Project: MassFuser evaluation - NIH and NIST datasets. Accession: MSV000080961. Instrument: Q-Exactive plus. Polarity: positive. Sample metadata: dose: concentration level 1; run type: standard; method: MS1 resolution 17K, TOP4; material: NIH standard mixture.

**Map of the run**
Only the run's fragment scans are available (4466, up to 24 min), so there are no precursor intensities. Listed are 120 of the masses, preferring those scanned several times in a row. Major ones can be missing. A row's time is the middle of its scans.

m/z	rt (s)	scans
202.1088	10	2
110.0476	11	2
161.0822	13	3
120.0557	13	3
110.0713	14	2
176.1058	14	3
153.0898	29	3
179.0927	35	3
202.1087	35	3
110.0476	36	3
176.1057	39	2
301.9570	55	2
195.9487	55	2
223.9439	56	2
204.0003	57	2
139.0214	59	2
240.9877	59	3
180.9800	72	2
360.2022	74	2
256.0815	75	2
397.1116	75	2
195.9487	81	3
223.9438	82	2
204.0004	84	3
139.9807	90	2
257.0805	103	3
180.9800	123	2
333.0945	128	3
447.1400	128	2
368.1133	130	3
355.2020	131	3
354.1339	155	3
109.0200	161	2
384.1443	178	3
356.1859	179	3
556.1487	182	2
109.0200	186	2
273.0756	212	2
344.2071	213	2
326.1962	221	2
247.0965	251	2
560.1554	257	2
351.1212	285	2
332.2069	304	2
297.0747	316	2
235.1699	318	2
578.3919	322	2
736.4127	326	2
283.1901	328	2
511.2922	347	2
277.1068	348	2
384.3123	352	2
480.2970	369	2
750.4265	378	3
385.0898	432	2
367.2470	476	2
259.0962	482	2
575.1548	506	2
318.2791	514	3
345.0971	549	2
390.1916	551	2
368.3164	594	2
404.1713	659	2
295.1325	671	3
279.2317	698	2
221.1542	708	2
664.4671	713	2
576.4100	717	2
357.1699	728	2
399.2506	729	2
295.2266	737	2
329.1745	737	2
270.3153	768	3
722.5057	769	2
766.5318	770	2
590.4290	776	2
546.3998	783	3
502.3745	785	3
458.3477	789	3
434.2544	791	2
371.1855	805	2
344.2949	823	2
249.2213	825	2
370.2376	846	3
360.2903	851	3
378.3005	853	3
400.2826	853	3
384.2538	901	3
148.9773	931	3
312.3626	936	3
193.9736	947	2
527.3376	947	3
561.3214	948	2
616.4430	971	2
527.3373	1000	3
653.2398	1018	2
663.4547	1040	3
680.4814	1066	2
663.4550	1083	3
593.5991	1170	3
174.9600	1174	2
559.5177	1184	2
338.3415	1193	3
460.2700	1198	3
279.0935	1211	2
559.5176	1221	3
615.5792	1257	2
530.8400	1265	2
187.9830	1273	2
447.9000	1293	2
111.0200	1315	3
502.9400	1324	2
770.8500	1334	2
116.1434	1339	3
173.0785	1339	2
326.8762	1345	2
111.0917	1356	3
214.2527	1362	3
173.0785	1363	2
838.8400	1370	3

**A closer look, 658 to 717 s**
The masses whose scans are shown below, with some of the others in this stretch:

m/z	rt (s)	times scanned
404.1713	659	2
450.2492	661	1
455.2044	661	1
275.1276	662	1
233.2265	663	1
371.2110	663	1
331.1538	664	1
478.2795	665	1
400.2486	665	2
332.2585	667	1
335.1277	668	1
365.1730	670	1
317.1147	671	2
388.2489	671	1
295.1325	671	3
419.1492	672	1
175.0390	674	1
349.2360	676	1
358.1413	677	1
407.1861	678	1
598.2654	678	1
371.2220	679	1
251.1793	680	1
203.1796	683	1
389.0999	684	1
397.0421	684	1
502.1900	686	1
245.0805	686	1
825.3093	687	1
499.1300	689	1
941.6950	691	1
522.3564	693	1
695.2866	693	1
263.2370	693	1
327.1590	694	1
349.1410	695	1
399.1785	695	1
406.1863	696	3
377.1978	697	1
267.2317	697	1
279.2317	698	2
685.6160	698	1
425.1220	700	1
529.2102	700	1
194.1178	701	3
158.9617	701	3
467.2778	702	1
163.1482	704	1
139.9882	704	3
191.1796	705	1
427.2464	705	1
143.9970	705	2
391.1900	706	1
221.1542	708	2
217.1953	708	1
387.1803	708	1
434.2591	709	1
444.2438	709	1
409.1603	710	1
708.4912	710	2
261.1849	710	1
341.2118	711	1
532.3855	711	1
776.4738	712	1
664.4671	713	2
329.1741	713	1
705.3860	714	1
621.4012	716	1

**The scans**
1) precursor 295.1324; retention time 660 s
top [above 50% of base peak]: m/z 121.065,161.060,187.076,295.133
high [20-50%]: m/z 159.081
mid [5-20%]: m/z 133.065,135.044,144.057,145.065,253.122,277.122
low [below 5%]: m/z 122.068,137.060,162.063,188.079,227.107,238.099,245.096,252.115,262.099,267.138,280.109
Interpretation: [M+H]+, C19H18O3, COc1ccc(C=CC(=O)C=Cc2ccc(OC)cc2)cc1, 1,5-bis(4-methoxyphenyl)penta-1,4-dien-3-one [level 2].
Peak formulas, by exact mass: 121.065 = C8H9O+ loss of C11H10O2; 133.065 = C9H9O+ loss of C10H10O2; 135.044 = C8H7O2+ loss of C11H12O; 137.060 = C8H9O2+ loss of C11H10O; 144.057 = C10H8O+•; 145.065 = C10H9O+ loss of C9H10O2; 159.081 = C11H11O+ loss of C8H8O2; 161.060 = C10H9O2+ loss of C9H10O; 187.076 = C12H11O2+ loss of C7H8O; 227.107 = C15H15O2+ loss of C4H4O; 245.096 = C18H13O+; 253.122 = C17H17O2+ loss of C2H2O; 267.138 = C18H19O2+ loss of CO; 277.122 = C19H17O2+ loss of H2O; 295.133 = precursor

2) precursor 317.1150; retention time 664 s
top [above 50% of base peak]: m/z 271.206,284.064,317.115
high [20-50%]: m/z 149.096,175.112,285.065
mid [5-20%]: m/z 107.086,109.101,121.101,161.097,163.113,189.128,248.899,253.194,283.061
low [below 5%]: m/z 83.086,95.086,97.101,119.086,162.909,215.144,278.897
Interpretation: Comes out with scan 1, and the two masses fit one molecule, C19H18O3, as [M+H]+ there and [M+Na]+ here. So this ion is probably C19H18NaO3+.

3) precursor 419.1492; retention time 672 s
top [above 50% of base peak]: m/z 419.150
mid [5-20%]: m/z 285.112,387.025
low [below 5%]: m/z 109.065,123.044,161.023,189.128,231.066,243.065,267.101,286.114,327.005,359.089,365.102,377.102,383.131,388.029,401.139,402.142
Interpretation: Precursor loses H2O to 401.139. Small ions: 123.044 C7H7O2+.

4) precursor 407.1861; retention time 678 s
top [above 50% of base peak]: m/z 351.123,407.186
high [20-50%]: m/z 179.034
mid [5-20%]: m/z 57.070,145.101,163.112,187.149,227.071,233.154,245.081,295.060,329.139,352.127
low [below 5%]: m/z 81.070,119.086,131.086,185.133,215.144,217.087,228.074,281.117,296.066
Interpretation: Likely formula C25H26O5 ([M+H]+, ion C25H27O5+). (p = 0.90).
Peak formulas, by exact mass: 57.070 = C4H9+; 81.070 = C6H9+; 145.101 = C11H13+; 163.112 = C11H15O+; 179.034 = C9H7O4+; 185.133 = C14H17+; 187.149 = C14H19+; 215.144 = C15H19O+ loss of C10H8O4; 227.071 = C14H11O3+ loss of C11H16O2; 233.154 = C15H21O2+ loss of C10H6O3; 245.081 = C14H13O4+ loss of C11H14O; 295.060 = C17H11O5+ loss of C8H16; 329.139 = C19H21O5+ loss of C6H6; 351.123 = C21H19O5+ loss of C4H8; 407.186 = precursor

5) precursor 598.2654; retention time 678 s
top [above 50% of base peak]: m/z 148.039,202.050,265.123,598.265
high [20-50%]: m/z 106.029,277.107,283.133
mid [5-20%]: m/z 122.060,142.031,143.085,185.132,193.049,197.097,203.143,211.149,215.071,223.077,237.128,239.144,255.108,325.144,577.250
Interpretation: Likely formula C32H39NO10 ([M+H]+, ion C32H40NO10+). (p = 0.95).
Structure candidates for C32H39NO10 [M+H]+, most likely first: Pyripyropene B, CCC(=O)OCC1(C)C(OC(C)=O)CCC2(C)C1CC(OC(C)=O)C1(C)Oc3cc(-c4cccnc4)oc(=O)c3C(O)C21 (25%); Pyripyropene D, CCC(=O)OC1CCC2(C)C(CC(OC(C)=O)C3(C)Oc4cc(-c5cccnc5)oc(=O)c4C(O)C23)C1(C)COC(C)=O (19%); Pyripyropene C, CCC(=O)OC1CC2C(C)(COC(C)=O)C(OC(C)=O)CCC2(C)C2C(O)c3c(cc(-c4cccnc4)oc3=O)OC12C (11%); CCC(=O)OCC1(COC(C)=O)C(OC(C)=O)CCC2(C)C3C(O)c4c(cc(-c5cccnc5)oc4=O)OC3(C)CCC21 (9%); CC(=O)OCC1CCC2(C)C(CC(OC(C)=O)C3(C)Oc4cc(-c5cccnc5)oc(=O)c4C(O)C23)C1(C)COC(C)=O (7%); none of these (29%)
Peak formulas, by exact mass: 106.029 = C6H4NO+; 122.060 = C7H8NO+; 143.085 = C11H11+; 148.039 = C8H6NO2+; 185.132 = C14H17+; 193.049 = C10H9O4+; 197.097 = C14H13O+; 202.050 = C11H8NO3+; 203.143 = C14H19O+; 211.149 = C16H19+; 215.071 = C13H11O3+; 237.128 = C17H17O+; 239.144 = C17H19O+; 255.108 = C9H19O8+; 265.123 = C18H17O2+; 277.107 = C15H17O5+; 283.133 = C18H19O3+; 325.144 = C20H21O4+; 598.265 = precursor

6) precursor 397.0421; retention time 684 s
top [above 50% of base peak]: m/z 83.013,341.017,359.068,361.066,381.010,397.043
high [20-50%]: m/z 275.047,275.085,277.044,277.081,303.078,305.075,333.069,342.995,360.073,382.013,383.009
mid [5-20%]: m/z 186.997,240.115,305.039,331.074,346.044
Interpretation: Precursor loses HCl to 361.066. Small ions: 83.013 C4H3O2+.

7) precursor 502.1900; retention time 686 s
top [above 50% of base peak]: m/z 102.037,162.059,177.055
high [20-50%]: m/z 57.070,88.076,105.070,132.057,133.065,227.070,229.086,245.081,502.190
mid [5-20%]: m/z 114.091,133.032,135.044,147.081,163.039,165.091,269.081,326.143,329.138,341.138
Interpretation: Ranked ion formulas (unconfirmed): C26H32NO7S+ 0.71. The first would be C26H31NO7S as [M+H]+. If C26H32NO7S+: fragments: 341.138 C20H21O5+, 326.143 C16H24NO4S+, 269.081 C16H13O4+, 245.081 C14H13O4+, 229.086 C14H13O3+, 227.070 C14H11O3+, 177.055 C10H9O3+, 165.091 C10H13O2+, 163.039 C9H7O3+, 162.059 C6H12NO2S+, 147.081 C10H11O+, 135.044 C8H7O2+, 133.065 C9H9O+, 133.032 C5H9O2S+, 114.091 C6H12NO+, 105.070 C8H9+, 102.037 C4H8NS+, 88.076 C4H10NO+, 57.070 C4H9+.

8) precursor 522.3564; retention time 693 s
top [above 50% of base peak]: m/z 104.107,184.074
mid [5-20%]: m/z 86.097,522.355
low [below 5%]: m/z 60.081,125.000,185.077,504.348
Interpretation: Fragments are those of a lysophosphatidylcholine. Mass fits LPC 18:1, C26H52NO7P, as [M+H]+.
Peak formulas, by exact mass: 60.081 = C3H10N+; 86.097 = C5H12N+; 104.107 = C5H14NO+; 125.000 = C2H6O4P+; 184.074 = C5H15NO4P+; 504.348 = C26H51NO6P+ loss of H2O; 522.355 = precursor

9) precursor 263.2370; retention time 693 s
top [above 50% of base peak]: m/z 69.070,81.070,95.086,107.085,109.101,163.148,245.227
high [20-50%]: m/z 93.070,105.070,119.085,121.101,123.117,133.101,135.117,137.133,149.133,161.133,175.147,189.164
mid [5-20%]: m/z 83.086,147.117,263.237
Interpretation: A weak lead: FA 18:2, C18H32O2, [M+H-H2O]+. (p = 0.67).
Peak formulas, by exact mass: 69.070 = C5H9+ loss of C13H22O; 81.070 = C6H9+ loss of C12H22O; 83.086 = C6H11+ loss of C12H20O; 93.070 = C7H9+ loss of C11H22O; 95.086 = C7H11+ loss of C11H20O; 105.070 = C8H9+ loss of C10H22O; 107.085 = C8H11+ loss of C10H20O; 109.101 = C8H13+ loss of C10H18O; 119.085 = C9H11+ loss of C9H20O; 121.101 = C9H13+ loss of C9H18O; 123.117 = C9H15+ loss of C9H16O; 133.101 = C10H13+ loss of C8H18O; 135.117 = C10H15+ loss of C8H16O; 137.133 = C10H17+ loss of C8H14O; 147.117 = C11H15+ loss of C7H16O; 149.133 = C11H17+ loss of C7H14O; 161.133 = C12H17+ loss of C6H14O; 163.148 = C12H19+ loss of C6H12O; 175.147 = C13H19+ loss of C5H12O; 189.164 = C14H21+ loss of C4H10O; 245.227 = C18H29+ loss of H2O; 263.237 = precursor

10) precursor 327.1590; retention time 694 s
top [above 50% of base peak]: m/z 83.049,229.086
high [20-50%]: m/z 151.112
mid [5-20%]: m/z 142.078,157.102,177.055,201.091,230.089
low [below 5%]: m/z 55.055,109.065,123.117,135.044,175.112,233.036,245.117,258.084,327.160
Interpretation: Tentatively CC(C)=CC(=O)CC1(C)c2c(c3c(C)cccc3oc2=O)OC1C (C20H22O4, [M+H]+). (p = 0.52).
Structure candidates for C20H22O4 [M+H]+, most likely first: CC(C)=CC(=O)CC1(C)c2c(c3c(C)cccc3oc2=O)OC1C (52%); none of these (48%)
Peak formulas, by exact mass: 83.049 = C5H7O+; 151.112 = C10H15O+ loss of C10H8O3; 157.102 = C12H13+ loss of C8H10O4; 177.055 = C10H9O3+ loss of C10H14O; 201.091 = C13H13O2+ loss of C7H10O2; 229.086 = C14H13O3+ loss of C6H10O; 327.160 = precursor

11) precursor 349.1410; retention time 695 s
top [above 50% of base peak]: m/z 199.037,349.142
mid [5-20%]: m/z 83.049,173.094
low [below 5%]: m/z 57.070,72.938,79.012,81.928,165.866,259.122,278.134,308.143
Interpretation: Comes out with scan 10, and together they fit one molecule, C20H22O4, as [M+H]+ there and [M+Na]+ here. That would make the ion C20H22NaO4+.
Structure candidates for C20H22O4 [M+Na]+, most likely first: Dentatin, C=CC(C)(C)c1c2c(c(OC)c3ccc(=O)oc13)C=CC(C)(C)O2 (46%); CC(C)=CCCC(C=O)=CCOc1cc(=O)oc2cccc(C)c12 (5%); C=CC(C)(C)c1c(OC)c2c(c3ccc(=O)oc13)OC(C)(C)C=C2 (5%); none of these (44%)
Peak formulas, by exact mass: 57.070 = C4H9+; 83.049 = C5H7O+; 173.094 = C10H14NaO+ loss of C10H8O3; 199.037 = C10H8NaO3+ loss of C10H14O; 349.142 = precursor

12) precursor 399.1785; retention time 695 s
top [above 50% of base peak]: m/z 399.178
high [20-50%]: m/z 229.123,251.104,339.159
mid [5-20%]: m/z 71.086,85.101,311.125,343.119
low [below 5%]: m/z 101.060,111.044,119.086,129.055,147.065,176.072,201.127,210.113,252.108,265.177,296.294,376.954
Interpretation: Likely formula C21H28O6 ([M+Na]+, ion C21H28NaO6+). (p = 0.97).
Structure candidates for C21H28O6 [M+Na]+, most likely first: CC(=O)OC1CCC(C)C2(C)C(OC(=O)C(C)C)c3c(C)coc3C(=O)C12 (18%); CC(=O)OC1CCC2C(=O)c3occ(C)c3C(OC(=O)C(C)C)C2(C)C1C (13%); CC(=O)OC1c2c(C)coc2C(=O)C2C(OC(=O)C(C)C)CCC(C)C12C (6%); none of these (63%)
Peak formulas, by exact mass: 71.086 = C5H11+; 85.101 = C6H13+; 101.060 = C5H9O2+; 111.044 = C6H7O2+; 119.086 = C9H11+; 129.055 = C6H9O3+; 147.065 = C6H11O4+; 201.127 = C14H17O+ loss of C7H11NaO5; 229.123 = C15H17O2+ loss of C6H11NaO4; 251.104 = C15H16NaO2+ loss of C6H12O4; 311.125 = C17H20NaO4+ loss of C4H8O2; 339.159 = C21H23O4+; 399.178 = precursor

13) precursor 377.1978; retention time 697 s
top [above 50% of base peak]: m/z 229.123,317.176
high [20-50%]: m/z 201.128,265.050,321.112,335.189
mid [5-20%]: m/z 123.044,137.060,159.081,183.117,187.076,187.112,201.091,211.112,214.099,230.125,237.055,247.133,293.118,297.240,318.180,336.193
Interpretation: Best ion formula, uncertain: C21H29O6+. (p = 0.61).
Peak formulas, by exact mass: 123.044 = C7H7O2+; 137.060 = C8H9O2+; 159.081 = C11H11O+; 183.117 = C14H15+ loss of C7H14O6; 187.076 = C12H11O2+ loss of C9H18O4; 187.112 = C13H15O+ loss of C8H14O5; 201.091 = C13H13O2+ loss of C8H16O4; 201.128 = C14H17O+ loss of C7H12O5; 211.112 = C15H15O+ loss of C6H14O5; 229.123 = C15H17O2+ loss of C6H12O4; 247.133 = C15H19O3+ loss of C6H10O3; 293.118 = C19H17O3+; 317.176 = C19H25O4+ loss of C2H4O2; 336.193 = C19H28O5+•

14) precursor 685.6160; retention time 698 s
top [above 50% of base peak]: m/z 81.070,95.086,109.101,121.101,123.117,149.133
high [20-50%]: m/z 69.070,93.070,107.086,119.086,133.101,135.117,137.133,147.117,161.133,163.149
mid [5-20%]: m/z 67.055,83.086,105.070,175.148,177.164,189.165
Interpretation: Small ions: 163.149 C12H19+, 161.133 C12H17+, 149.133 C11H17+, 147.117 C11H15+, 137.133 C10H17+, 135.117 C10H15+, 133.101 C10H13+, 123.117 C9H15+, 121.101 C9H13+, 119.086 C9H11+, 109.101 C8H13+, 107.086 C8H11+, 105.070 C8H9+, 95.086 C7H11+, 93.070 C7H9+, 83.086 C6H11+, 81.070 C6H9+, 69.070 C5H9+, 67.055 C5H7+. Ranked ion formulas (unconfirmed): C45H81O4+ 0.35.

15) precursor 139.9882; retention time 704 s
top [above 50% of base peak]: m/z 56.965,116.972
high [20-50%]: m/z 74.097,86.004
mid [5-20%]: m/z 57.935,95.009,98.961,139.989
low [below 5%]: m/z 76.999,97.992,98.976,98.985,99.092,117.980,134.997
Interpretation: Likely inorganic or metal-containing ion. (p = 0.80)

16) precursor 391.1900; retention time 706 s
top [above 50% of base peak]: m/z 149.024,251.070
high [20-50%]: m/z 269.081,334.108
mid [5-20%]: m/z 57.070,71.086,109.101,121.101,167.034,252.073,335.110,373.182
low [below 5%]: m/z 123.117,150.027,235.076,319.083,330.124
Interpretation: Best ion formula, uncertain: C25H27O4+. (p = 0.83).
Peak formulas, by exact mass: 57.070 = C4H9+; 71.086 = C5H11+; 109.101 = C8H13+; 121.101 = C9H13+; 149.024 = C8H5O3+; 167.034 = C8H7O4+; 251.070 = C16H11O3+ loss of C9H16O; 269.081 = C16H13O4+ loss of C9H14

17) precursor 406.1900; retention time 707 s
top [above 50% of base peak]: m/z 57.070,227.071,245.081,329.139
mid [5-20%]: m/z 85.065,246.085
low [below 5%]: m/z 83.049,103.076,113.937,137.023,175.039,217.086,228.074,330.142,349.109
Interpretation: Small ions: 85.065 C5H9O+, 57.070 C4H9+.

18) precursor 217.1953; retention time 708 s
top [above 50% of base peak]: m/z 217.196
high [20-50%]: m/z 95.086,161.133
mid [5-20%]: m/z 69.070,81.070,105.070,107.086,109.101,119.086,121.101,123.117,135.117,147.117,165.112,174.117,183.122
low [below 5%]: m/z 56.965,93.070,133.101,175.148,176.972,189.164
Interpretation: Ion formula C16H25+; adduct and structure open. (p = 1.00).
Peak formulas, by exact mass: 69.070 = C5H9+ loss of C11H16; 81.070 = C6H9+ loss of C10H16; 93.070 = C7H9+ loss of C9H16; 95.086 = C7H11+ loss of C9H14; 105.070 = C8H9+ loss of C8H16; 107.086 = C8H11+ loss of C8H14; 109.101 = C8H13+ loss of C8H12; 119.086 = C9H11+ loss of C7H14; 121.101 = C9H13+ loss of C7H12; 123.117 = C9H15+ loss of C7H10; 133.101 = C10H13+ loss of C6H12; 135.117 = C10H15+ loss of C6H10; 147.117 = C11H15+ loss of C5H10; 161.133 = C12H17+ loss of C4H8; 175.148 = C13H19+ loss of C3H6; 189.164 = C14H21+ loss of C2H4; 217.196 = precursor

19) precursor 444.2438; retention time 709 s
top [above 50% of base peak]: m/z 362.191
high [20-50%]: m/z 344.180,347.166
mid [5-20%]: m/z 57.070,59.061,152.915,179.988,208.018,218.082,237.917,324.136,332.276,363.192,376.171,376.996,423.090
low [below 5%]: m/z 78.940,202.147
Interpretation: Small ions: 59.061 C2H7N2+, 57.070 C4H9+.

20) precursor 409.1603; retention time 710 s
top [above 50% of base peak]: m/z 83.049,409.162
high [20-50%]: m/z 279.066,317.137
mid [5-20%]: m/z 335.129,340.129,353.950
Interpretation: Likely formula C22H26O6 ([M+Na]+, ion C22H26NaO6+). This ion alone may not settle the call. (p = 0.72).
Peak formulas, by exact mass: 83.049 = C5H7O+; 335.129 = C21H19O4+; 409.162 = precursor

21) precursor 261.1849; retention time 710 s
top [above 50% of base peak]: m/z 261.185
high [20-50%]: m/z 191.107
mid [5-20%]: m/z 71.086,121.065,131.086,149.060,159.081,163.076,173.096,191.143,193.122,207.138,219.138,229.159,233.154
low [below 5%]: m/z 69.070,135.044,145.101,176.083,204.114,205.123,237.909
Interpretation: Best ion formula, uncertain: C17H25O2+. (p = 0.83).
Peak formulas, by exact mass: 69.070 = C5H9+ loss of C12H16O2; 71.086 = C5H11+ loss of C12H14O2; 121.065 = C8H9O+ loss of C9H16O; 131.086 = C10H11+ loss of C7H14O2; 135.044 = C8H7O2+ loss of C9H18; 145.101 = C11H13+ loss of C6H12O2; 149.060 = C9H9O2+ loss of C8H16; 159.081 = C11H11O+ loss of C6H14O; 163.076 = C10H11O2+ loss of C7H14; 173.096 = C12H13O+ loss of C5H12O; 176.083 = C11H12O2+•; 191.107 = C12H15O2+ loss of C5H10; 191.143 = C13H19O+ loss of C4H6O; 193.122 = C12H17O2+ loss of C5H8; 204.114 = C13H16O2+•; 205.123 = C13H17O2+ loss of C4H8; 207.138 = C13H19O2+ loss of C4H6; 219.138 = C14H19O2+ loss of C3H6; 229.159 = C16H21O+ loss of CH4O; 233.154 = C15H21O2+ loss of C2H4; 261.185 = precursor

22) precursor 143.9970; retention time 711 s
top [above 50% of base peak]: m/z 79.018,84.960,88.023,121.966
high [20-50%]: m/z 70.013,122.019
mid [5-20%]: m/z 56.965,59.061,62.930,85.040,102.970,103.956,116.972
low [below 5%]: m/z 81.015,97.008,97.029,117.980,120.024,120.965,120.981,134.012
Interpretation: Small ions: 79.018 C5H3O+.

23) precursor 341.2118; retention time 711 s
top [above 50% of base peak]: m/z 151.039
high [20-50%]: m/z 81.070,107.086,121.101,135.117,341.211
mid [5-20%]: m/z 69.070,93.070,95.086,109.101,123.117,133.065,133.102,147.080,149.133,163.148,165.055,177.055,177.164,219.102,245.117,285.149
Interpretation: Ion formula C22H29O3+; adduct and structure open. (p = 1.00).
Peak formulas, by exact mass: 69.070 = C5H9+; 81.070 = C6H9+; 93.070 = C7H9+; 95.086 = C7H11+; 107.086 = C8H11+; 109.101 = C8H13+; 121.101 = C9H13+; 123.117 = C9H15+; 133.065 = C9H9O+; 133.102 = C10H13+; 135.117 = C10H15+; 147.080 = C10H11O+ loss of C12H18O2; 149.133 = C11H17+ loss of C11H12O3; 151.039 = C8H7O3+ loss of C14H22; 163.148 = C12H19+ loss of C10H10O3; 165.055 = C9H9O3+ loss of C13H20; 177.055 = C10H9O3+ loss of C12H20; 177.164 = C13H21+ loss of C9H8O3; 219.102 = C13H15O3+ loss of C9H14; 245.117 = C15H17O3+ loss of C7H12; 285.149 = C18H21O3+ loss of C4H8; 341.211 = precursor

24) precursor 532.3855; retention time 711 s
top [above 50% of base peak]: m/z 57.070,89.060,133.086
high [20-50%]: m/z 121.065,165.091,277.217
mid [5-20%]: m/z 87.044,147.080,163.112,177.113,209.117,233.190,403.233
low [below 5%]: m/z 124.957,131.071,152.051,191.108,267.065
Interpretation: [M+NH4]+ of C28H50O8, probably CC(C)(C)CC(C)(C)c1ccc(OCCOCCOCCOCCOCCOCCOCCO)cc1. (p = 0.78).
Structure candidates for C28H50O8 [M+NH4]+, most likely first: CC(C)(C)CC(C)(C)c1ccc(OCCOCCOCCOCCOCCOCCOCCO)cc1 (78%); none of these (22%)
Peak formulas, by exact mass: 57.070 = C4H9+; 87.044 = C4H7O2+; 121.065 = C8H9O+; 131.071 = C6H11O3+; 147.080 = C10H11O+; 163.112 = C11H15O+; 165.091 = C10H13O2+; 209.117 = C12H17O3+; 233.190 = C16H25O+; 277.217 = C18H29O2+; 403.233 = C20H35O8+ loss of C8H19N

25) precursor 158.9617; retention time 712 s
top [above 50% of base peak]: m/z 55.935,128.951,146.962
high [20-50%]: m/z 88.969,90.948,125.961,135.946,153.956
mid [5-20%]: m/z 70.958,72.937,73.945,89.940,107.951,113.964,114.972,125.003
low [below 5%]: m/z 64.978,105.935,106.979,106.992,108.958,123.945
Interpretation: Likely salt cluster ion. (p = 0.80)

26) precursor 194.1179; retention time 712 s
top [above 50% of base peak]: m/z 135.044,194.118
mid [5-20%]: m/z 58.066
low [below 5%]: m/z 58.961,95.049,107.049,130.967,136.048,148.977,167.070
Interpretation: Tentatively (4-carboxyphenyl)methyl-trimethylazanium, C[N+](C)(C)Cc1ccc(C(=O)O)cc1 (C11H16NO2, [M]+). (p = 0.57).
Structure candidates for C11H16NO2 [M]+, most likely first: (4-carboxyphenyl)methyl-trimethylazanium, C[N+](C)(C)Cc1ccc(C(=O)O)cc1 (57%); (3-carboxyphenyl)methyl-trimethylazanium, C[N+](C)(C)Cc1cccc(C(=O)O)c1 (6%); none of these (37%)
Peak formulas, by exact mass: 58.066 = C3H8N+ loss of C8H8O2; 107.049 = C7H7O+ loss of C4H9NO; 135.044 = C8H7O2+ loss of C3H9N; 194.118 = precursor

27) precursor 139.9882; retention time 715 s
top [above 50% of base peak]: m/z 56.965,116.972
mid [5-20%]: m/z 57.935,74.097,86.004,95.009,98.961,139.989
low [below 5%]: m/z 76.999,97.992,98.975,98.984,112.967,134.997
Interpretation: Likely inorganic or metal-containing ion. (p = 0.80)

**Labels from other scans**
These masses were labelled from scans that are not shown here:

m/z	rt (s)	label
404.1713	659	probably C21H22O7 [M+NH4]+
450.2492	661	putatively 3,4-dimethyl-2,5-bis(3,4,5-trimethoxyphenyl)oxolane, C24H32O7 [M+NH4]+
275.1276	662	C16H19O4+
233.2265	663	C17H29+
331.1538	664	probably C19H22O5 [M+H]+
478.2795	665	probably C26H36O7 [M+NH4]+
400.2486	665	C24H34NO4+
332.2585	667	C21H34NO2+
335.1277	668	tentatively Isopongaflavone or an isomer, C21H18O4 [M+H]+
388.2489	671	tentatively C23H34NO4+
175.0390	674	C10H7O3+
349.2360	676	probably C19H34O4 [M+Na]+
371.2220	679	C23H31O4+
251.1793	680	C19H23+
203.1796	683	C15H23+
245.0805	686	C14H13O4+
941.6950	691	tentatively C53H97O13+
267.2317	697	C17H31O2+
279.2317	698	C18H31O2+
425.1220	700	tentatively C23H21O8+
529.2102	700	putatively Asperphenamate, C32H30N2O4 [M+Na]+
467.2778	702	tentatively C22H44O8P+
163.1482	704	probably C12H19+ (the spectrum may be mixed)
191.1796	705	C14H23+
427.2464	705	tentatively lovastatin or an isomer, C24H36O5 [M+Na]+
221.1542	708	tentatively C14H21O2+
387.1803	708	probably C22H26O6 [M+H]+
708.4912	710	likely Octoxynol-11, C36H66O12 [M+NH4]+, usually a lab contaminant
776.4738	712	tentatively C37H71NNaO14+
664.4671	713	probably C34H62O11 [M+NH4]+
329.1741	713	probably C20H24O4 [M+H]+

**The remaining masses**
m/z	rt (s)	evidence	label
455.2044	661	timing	probably [M+Na]+ of the molecule that gives 450.2492 (C24H32O7)
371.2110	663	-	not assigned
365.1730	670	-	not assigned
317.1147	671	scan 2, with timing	probably [M+Na]+ of the molecule that gives 295.1325 (putatively 1,5-bis(4-methoxyphenyl)penta-1,4-dien-3-one)
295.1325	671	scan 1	putatively 1,5-bis(4-methoxyphenyl)penta-1,4-dien-3-one, C19H18O3 [M+H]+
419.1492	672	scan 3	not assigned
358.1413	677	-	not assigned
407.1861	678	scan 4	probably C25H26O5 [M+H]+
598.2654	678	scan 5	probably C32H39NO10 [M+H]+
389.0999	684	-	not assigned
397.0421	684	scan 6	not assigned
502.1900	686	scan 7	not assigned
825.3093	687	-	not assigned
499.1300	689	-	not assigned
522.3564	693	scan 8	LPC 18:1, C26H52NO7P [M+H]+
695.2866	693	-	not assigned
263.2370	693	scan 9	tentatively FA 18:2, C18H32O2 [M+H-H2O]+
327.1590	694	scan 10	tentatively CC(C)=CC(=O)CC1(C)c2c(c3c(C)cccc3oc2=O)OC1C, C20H22O4 [M+H]+
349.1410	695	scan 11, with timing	probably [M+Na]+ of the molecule that gives 327.1590 (tentatively CC(C)=CC(=O)CC1(C)c2c(c3c(C)cccc3oc2=O)OC1C)
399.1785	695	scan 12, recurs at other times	probably C21H28O6 [M+Na]+ (perhaps background, or a peak's tail)
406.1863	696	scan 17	not assigned
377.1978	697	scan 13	tentatively C21H29O6+
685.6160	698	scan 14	not assigned
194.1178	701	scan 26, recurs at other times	tentatively (4-carboxyphenyl)methyl-trimethylazanium, C11H16NO2 [M]+, usually a lab contaminant (perhaps background, or a peak's tail)
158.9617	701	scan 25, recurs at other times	probably a salt cluster ion (perhaps background, or a peak's tail)
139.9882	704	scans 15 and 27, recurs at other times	probably an inorganic or metal-containing ion (perhaps background, or a peak's tail)
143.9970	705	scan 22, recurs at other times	not assigned (perhaps background, or a peak's tail)
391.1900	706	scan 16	tentatively C25H27O4+
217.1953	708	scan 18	C16H25+
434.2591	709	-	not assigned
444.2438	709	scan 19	not assigned
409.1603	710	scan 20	probably C22H26O6 [M+Na]+
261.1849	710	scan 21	tentatively C17H25O2+
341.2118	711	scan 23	C22H29O3+
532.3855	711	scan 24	likely CC(C)(C)CC(C)(C)c1ccc(OCCOCCOCCOCCOCCOCCOCCO)cc1, C28H50O8 [M+NH4]+, usually a lab contaminant
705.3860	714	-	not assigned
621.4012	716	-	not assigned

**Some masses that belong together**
- At 661 s, 2 masses probably come from one molecule, putatively 3,4-dimethyl-2,5-bis(3,4,5-trimethoxyphenyl)oxolane (C24H32O7): 450.2492 [M+NH4]+ and 455.2044 [M+Na]+.
- At 671 s, 2 masses probably come from one molecule, putatively 1,5-bis(4-methoxyphenyl)penta-1,4-dien-3-one (C19H18O3): 295.1325 [M+H]+ and 317.1147 [M+Na]+.
- At 694 s, 2 masses probably come from one molecule, tentatively CC(C)=CC(=O)CC1(C)c2c(c3c(C)cccc3oc2=O)OC1C (C20H22O4): 327.1590 [M+H]+ and 349.1410 [M+Na]+.